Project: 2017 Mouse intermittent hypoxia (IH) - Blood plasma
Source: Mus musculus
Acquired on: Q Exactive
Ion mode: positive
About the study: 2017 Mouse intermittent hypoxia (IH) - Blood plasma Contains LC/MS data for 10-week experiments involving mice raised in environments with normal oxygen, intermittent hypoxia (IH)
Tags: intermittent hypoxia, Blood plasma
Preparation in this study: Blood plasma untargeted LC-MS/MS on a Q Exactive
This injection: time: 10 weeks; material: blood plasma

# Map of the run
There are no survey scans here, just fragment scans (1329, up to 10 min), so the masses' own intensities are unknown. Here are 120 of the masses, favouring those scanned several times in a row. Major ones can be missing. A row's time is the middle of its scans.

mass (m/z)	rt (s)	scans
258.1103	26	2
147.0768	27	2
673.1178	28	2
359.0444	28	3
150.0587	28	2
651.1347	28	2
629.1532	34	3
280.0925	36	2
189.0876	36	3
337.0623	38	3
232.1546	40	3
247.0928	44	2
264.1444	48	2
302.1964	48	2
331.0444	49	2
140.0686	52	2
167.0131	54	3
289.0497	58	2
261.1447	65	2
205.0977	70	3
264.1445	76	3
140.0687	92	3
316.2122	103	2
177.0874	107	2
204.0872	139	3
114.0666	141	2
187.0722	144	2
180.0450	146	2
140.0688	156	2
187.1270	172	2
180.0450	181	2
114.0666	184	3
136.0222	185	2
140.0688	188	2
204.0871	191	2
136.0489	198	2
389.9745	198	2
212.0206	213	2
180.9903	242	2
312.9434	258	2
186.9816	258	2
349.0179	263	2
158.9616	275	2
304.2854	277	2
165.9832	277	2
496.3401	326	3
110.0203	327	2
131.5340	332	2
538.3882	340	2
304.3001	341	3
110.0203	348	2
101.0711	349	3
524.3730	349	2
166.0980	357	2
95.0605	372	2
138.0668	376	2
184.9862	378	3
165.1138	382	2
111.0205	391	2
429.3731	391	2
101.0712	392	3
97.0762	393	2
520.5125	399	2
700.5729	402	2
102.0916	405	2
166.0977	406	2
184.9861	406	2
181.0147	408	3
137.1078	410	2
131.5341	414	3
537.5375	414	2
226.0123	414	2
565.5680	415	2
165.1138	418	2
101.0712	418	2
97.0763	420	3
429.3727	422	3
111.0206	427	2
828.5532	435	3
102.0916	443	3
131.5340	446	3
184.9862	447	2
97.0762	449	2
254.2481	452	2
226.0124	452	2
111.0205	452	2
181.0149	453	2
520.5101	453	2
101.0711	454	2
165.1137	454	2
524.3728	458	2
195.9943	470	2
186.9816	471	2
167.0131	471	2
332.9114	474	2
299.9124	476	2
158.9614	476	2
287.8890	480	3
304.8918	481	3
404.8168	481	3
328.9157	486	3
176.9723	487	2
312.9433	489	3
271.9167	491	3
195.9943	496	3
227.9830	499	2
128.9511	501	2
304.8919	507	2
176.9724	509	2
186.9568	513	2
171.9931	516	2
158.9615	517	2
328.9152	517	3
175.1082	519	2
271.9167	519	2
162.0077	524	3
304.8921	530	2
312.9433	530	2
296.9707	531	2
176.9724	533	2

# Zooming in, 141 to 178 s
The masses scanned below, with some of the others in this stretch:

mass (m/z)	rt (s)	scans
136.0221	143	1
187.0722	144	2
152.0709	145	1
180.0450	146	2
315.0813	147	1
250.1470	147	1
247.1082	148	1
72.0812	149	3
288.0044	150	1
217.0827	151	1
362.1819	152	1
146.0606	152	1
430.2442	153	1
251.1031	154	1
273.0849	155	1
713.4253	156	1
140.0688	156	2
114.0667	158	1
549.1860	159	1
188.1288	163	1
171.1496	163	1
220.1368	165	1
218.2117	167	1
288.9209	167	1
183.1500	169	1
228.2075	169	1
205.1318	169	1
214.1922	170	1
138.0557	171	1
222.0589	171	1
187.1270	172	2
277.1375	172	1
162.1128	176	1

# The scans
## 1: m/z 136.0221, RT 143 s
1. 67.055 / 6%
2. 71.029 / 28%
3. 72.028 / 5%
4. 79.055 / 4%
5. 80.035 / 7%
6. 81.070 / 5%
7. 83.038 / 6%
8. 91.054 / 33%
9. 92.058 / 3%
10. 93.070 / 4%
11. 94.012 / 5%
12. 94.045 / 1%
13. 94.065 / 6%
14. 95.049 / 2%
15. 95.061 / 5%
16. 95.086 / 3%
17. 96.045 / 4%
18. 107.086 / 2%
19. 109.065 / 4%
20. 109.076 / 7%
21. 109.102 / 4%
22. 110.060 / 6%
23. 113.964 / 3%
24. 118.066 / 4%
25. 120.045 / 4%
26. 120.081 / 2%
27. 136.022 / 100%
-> Tentative composition C7H6NS+. The call may need more than this one scan.

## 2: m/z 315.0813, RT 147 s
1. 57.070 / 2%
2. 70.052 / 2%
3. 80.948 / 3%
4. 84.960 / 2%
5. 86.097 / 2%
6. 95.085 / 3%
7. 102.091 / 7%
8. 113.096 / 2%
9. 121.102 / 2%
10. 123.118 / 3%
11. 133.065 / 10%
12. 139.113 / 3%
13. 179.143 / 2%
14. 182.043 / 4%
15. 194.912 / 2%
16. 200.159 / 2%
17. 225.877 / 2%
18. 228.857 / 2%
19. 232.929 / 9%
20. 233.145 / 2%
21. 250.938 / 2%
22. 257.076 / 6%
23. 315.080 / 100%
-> [M+Na]+ of C10H16N2O8; best candidate, uncertain: EDTA, O=C(O)CN(CCN(CC(=O)O)CC(=O)O)CC(=O)O. Likely class: Carboxylic acids and derivatives. A better scan would help confirm this.
Fragment ions: 315.080 precursor; 257.076 C8H14N2NaO6+ (C2H2O2 lost); 182.043 C6H9NNaO4+; 139.113 C9H15O+; 133.065 C9H9O+; 121.102 C9H13+; 113.096 C7H13O+; 102.091 C5H12NO+; 95.085 C7H11+; 86.097 C5H12N+; 57.070 C4H9+
Possible structures for C10H16N2O8 [M+Na]+ (probability): EDTA, O=C(O)CN(CCN(CC(=O)O)CC(=O)O)CC(=O)O 0.64; O=CC(O)N(CCN(CC(=O)O)CC(=O)O)CC(=O)O 0.05; O=C(O)COCC(=O)NCCNC(=O)COCC(=O)O 0.03; none of these 0.28

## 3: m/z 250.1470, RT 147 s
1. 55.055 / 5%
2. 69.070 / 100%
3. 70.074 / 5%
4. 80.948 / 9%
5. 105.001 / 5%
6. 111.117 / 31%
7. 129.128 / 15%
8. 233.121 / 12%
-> Composition C11H24NO3S+; not identified further. Likely class: Carboxylic acids and derivatives.
Fragment ions: 233.121 C11H21O3S+ (NH3 lost); 129.128 C8H17O+; 111.117 C8H15+; 105.001 C3H5O2S+; 69.070 C5H9+; 55.055 C4H7+

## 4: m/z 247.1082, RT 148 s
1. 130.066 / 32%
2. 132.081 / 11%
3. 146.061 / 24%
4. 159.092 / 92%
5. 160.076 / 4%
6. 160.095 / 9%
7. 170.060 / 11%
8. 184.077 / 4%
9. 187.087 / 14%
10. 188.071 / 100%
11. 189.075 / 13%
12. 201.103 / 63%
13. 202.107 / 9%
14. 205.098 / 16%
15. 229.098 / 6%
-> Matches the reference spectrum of N-Acetyltryptophan. Formula C13H14N2O3, ion [M+H]+, structure CC(=O)NC(Cc1c[nH]c2ccccc12)C(=O)O. (Carboxylic acids and derivatives).
Fragment ions: 229.098 C13H13N2O2+ (H2O lost); 205.098 C11H13N2O2+ (C2H2O lost); 201.103 C12H13N2O+ (CH2O2 lost); 188.071 C11H10NO2+ (C2H5NO lost); 187.087 C11H11N2O+ (C2H4O2 lost); 184.077 C12H10NO+ (CH5NO2 lost); 170.060 C11H8NO+ (C2H7NO2 lost); 160.076 C10H10NO+ (C3H5NO2 lost); 159.092 C10H11N2+ tryptophan immonium; 146.061 C9H8NO+; 132.081 C9H10N+; 130.066 C9H8N+ indolylmethyl (quinolinium)

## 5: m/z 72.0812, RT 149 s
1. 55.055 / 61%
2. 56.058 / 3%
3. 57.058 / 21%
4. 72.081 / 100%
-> Ion C4H10N+, likely [M+H]+ of C4H9N; structure open.
Fragment ions: 72.081 precursor; 55.055 C4H7+ (NH3 lost)

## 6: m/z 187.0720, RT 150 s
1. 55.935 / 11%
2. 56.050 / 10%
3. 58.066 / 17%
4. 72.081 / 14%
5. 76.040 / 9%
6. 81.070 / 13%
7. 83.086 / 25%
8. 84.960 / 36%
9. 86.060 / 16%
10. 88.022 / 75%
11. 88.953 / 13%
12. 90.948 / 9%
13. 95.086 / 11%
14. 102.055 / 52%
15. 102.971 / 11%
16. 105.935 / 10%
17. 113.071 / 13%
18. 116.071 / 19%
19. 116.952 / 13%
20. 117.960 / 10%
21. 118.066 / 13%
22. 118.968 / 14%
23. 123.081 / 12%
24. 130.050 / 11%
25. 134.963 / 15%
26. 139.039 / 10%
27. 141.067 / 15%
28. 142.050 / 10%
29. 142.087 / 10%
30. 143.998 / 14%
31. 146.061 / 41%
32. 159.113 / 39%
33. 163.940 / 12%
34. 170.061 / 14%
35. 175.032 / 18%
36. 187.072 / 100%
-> Tentative composition C7H11N2O4+. A better scan would help confirm this.

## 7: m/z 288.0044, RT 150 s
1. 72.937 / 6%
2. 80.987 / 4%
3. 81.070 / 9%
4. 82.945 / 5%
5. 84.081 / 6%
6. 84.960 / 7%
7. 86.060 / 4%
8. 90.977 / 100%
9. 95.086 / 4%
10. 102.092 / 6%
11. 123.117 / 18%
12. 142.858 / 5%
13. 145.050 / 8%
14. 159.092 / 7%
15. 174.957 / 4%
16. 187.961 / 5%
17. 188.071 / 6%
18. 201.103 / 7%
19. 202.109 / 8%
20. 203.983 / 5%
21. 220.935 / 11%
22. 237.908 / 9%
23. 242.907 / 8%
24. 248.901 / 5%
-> Reads as inorganic or metal-containing ion. A better scan would help confirm this.

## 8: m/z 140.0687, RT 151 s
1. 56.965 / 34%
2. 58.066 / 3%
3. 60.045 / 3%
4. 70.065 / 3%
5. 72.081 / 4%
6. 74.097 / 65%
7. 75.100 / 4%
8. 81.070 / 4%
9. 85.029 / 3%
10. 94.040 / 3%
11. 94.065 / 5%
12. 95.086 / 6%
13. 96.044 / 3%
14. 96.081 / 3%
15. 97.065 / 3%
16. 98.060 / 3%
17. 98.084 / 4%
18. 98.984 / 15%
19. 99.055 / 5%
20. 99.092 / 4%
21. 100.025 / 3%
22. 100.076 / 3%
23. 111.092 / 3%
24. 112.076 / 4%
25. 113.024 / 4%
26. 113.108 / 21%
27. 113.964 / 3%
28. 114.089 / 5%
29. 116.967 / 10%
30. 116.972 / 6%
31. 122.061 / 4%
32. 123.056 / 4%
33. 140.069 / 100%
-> Tentative composition C5H11NNaO2+. Another ion of the same compound would help confirm this. Some main peaks are unassigned, so the spectrum may be mixed.

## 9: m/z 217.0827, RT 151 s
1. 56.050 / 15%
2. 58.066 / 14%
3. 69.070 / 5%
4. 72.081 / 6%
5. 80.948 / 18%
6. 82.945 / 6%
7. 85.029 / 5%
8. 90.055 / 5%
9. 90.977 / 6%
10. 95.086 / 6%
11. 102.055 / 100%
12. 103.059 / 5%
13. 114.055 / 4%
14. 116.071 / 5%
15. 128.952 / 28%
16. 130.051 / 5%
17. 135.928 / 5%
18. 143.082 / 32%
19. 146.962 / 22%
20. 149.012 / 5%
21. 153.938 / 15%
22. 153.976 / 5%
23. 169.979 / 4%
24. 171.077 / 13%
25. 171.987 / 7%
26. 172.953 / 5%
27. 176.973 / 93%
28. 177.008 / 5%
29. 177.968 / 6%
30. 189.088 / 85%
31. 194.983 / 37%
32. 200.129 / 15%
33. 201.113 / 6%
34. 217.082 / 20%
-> Ion C8H13N2O5+, likely [M+H]+ of C8H12N2O5; structure open. Likely class: Carboxylic acids and derivatives.
Fragment ions: 217.082 precursor; 189.088 C7H13N2O4+ (CO lost); 171.077 C7H11N2O3+ (CH2O2 lost); 143.082 C6H11N2O2+ (C2H2O3 lost); 130.051 C5H8NO3+ (C3H5NO2 lost); 116.071 C5H10NO2+; 114.055 C5H8NO2+; 102.055 C4H8NO2+; 95.086 C7H11+; 90.055 C3H8NO2+; 85.029 C4H5O2+; 72.081 C4H10N+; 69.070 C5H9+; 58.066 C3H8N+; 56.050 C3H6N+
Possible structures (probability): 2-[4-(carboxymethyl)-3-oxopiperazin-1-yl]acetic acid, O=C(O)CN1CCN(CC(=O)O)C(=O)C1 as [M+H]+ 0.19; Ethylenediaminetriacetic acid, O=C(O)CNCCN(CC(=O)O)CC(=O)O as [M+H-H2O]+ 0.07; none of these 0.74

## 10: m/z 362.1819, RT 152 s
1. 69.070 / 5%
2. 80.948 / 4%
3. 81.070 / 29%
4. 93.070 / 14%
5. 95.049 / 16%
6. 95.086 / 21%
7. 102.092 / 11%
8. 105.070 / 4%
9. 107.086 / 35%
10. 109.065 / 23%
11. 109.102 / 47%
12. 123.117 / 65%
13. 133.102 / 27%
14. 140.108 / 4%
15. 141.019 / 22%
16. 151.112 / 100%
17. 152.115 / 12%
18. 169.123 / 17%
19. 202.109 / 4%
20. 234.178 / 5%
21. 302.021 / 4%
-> Ion C16H28NO8+, likely [M+NH4]+ of C16H24O8; structure open.
Fragment ions: 202.109 C9H16NO4+; 169.123 C10H17O2+; 151.112 C10H15O+; 141.019 C6H5O4+; 133.102 C10H13+; 123.117 C9H15+; 109.102 C8H13+; 109.065 C7H9O+; 107.086 C8H11+; 105.070 C8H9+; 95.086 C7H11+; 95.049 C6H7O+; 93.070 C7H9+; 81.070 C6H9+; 69.070 C5H9+

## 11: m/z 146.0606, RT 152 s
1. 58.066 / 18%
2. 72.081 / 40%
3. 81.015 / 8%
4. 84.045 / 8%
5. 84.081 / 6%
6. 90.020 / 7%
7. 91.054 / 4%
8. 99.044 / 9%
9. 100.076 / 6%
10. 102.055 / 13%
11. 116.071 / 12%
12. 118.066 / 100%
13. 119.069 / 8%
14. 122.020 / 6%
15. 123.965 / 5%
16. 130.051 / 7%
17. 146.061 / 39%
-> Tentative composition C9H8NO+.
Fragment ions: 146.061 precursor; 118.066 C8H8N+ (CO lost); 91.054 C7H7+ (C2HNO lost)

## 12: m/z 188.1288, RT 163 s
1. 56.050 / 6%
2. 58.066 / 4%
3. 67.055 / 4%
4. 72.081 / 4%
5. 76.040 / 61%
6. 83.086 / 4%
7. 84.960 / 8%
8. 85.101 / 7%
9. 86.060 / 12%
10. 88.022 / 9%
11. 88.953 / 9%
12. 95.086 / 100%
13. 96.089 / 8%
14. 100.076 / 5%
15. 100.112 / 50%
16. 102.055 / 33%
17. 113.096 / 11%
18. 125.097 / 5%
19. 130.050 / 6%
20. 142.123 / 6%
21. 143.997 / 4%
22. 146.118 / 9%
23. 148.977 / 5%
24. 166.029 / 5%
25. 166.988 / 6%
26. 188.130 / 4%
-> Ion C9H18NO3+, likely [M+H]+ of C9H17NO3; structure open.
Fragment ions: 188.130 precursor; 146.118 C7H16NO2+ (C2H2O lost); 142.123 C8H16NO+ (CH2O2 lost); 130.050 C5H8NO3+ (C4H10 lost); 125.097 C8H13O+ (CH5NO2 lost); 113.096 C7H13O+ (C2H5NO2 lost); 102.055 C4H8NO2+ (C5H10O lost); 100.112 C6H14N+ (C3H4O3 lost); 100.076 C5H10NO+ (C4H8O2 lost); 95.086 C7H11+ (C2H7NO3 lost); 86.060 C4H8NO+; 85.101 C6H13+; 83.086 C6H11+; 76.040 C2H6NO2+; 72.081 C4H10N+; 67.055 C5H7+; 58.066 C3H8N+; 56.050 C3H6N+

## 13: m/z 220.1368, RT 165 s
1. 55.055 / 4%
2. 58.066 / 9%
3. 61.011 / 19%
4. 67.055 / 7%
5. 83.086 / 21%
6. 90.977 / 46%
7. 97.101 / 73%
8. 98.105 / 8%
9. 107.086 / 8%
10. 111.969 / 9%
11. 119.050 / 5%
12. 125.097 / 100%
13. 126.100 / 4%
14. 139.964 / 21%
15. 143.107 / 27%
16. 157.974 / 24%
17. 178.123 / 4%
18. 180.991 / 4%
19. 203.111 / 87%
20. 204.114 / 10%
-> Composition C10H22NO2S+; not identified further.
Fragment ions: 203.111 C10H19O2S+ (NH3 lost); 143.107 C8H15O2+ (C2H7NS lost); 125.097 C8H13O+; 107.086 C8H11+; 97.101 C7H13+; 83.086 C6H11+; 67.055 C5H7+; 61.011 C2H5S+; 58.066 C3H8N+; 55.055 C4H7+

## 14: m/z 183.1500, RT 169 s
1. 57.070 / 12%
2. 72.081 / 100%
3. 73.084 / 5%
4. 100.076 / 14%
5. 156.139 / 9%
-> Composition C10H19N2O+; not identified further.
Fragment ions: 156.139 C9H18NO+ (HCN lost); 100.076 C5H10NO+ (C5H9N lost); 72.081 C4H10N+; 57.070 C4H9+

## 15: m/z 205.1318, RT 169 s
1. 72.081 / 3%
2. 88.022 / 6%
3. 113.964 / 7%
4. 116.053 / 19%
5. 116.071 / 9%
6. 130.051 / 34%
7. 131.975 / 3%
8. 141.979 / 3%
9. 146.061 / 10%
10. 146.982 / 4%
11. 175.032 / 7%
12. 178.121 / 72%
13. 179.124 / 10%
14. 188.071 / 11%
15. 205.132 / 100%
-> Ion C10H18N2NaO+, likely [M+Na]+ of C10H18N2O; structure open. Another ion of the same compound would help confirm this.
Fragment ions: 205.132 precursor; 178.121 C9H17NNaO+ (HCN lost); 72.081 C4H10N+

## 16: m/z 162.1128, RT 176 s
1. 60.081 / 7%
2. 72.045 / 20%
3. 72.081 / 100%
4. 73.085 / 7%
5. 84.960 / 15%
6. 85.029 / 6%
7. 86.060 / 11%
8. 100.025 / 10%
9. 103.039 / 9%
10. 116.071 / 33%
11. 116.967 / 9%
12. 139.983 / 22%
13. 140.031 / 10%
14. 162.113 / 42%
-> Composition C7H16NO3+; not identified further.
Fragment ions: 162.113 precursor; 116.071 C5H10NO2+ (C2H6O lost); 103.039 C4H7O3+ (C3H9N lost); 86.060 C4H8NO+ (C3H8O2 lost); 85.029 C4H5O2+; 72.081 C4H10N+ (C3H6O3 lost); 72.045 C3H6NO+ (C4H10O2 lost); 60.081 C3H10N+

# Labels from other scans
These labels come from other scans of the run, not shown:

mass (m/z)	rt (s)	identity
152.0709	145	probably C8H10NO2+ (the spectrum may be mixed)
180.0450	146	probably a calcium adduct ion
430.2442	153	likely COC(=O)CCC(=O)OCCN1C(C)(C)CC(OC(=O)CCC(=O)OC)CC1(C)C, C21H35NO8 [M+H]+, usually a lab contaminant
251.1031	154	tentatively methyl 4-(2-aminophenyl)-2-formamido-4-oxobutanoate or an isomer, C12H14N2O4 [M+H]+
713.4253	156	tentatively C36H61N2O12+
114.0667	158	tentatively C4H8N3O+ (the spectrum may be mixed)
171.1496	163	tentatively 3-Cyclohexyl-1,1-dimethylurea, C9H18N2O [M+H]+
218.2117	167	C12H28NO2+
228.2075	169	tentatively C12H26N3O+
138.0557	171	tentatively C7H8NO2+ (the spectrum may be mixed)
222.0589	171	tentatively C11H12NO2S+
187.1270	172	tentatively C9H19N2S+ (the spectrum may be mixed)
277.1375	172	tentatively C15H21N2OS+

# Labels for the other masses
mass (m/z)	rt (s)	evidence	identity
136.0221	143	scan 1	tentatively C7H6NS+
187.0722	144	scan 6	tentatively C7H11N2O4+
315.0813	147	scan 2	tentatively EDTA, C10H16N2O8 [M+Na]+, usually a lab contaminant
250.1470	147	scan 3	C11H24NO3S+
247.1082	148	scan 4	putatively N-Acetyltryptophan, C13H14N2O3 [M+H]+
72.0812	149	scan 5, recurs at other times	probably C4H9N [M+H]+ (perhaps background, or a peak's tail)
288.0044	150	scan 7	probably an inorganic or metal-containing ion
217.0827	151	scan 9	probably C8H12N2O5 [M+H]+
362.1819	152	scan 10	probably C16H24O8 [M+NH4]+
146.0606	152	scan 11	tentatively C9H8NO+
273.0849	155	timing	probably [M+Na]+ of the molecule that gives 251.1031 (C12H14N2O4)
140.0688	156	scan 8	tentatively C5H11NNaO2+ (the spectrum may be mixed)
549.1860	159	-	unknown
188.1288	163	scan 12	probably C9H17NO3 [M+H]+
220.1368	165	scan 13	C10H22NO2S+
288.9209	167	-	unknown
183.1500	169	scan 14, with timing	probably [M+H]+ of the molecule that gives 205.1318 (C10H18N2O)
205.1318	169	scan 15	probably C10H18N2O [M+Na]+
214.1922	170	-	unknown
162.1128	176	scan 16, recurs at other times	C7H16NO3+ (perhaps background, or a peak's tail)

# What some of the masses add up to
- At 154 s, 2 masses probably come from one molecule, tentatively methyl 4-(2-aminophenyl)-2-formamido-4-oxobutanoate or an isomer (C12H14N2O4): 251.1031 [M+H]+ and 273.0849 [M+Na]+.
- At 169 s, 2 masses probably come from one molecule, C10H18N2O: 205.1318 [M+Na]+ and 183.1500 [M+H]+.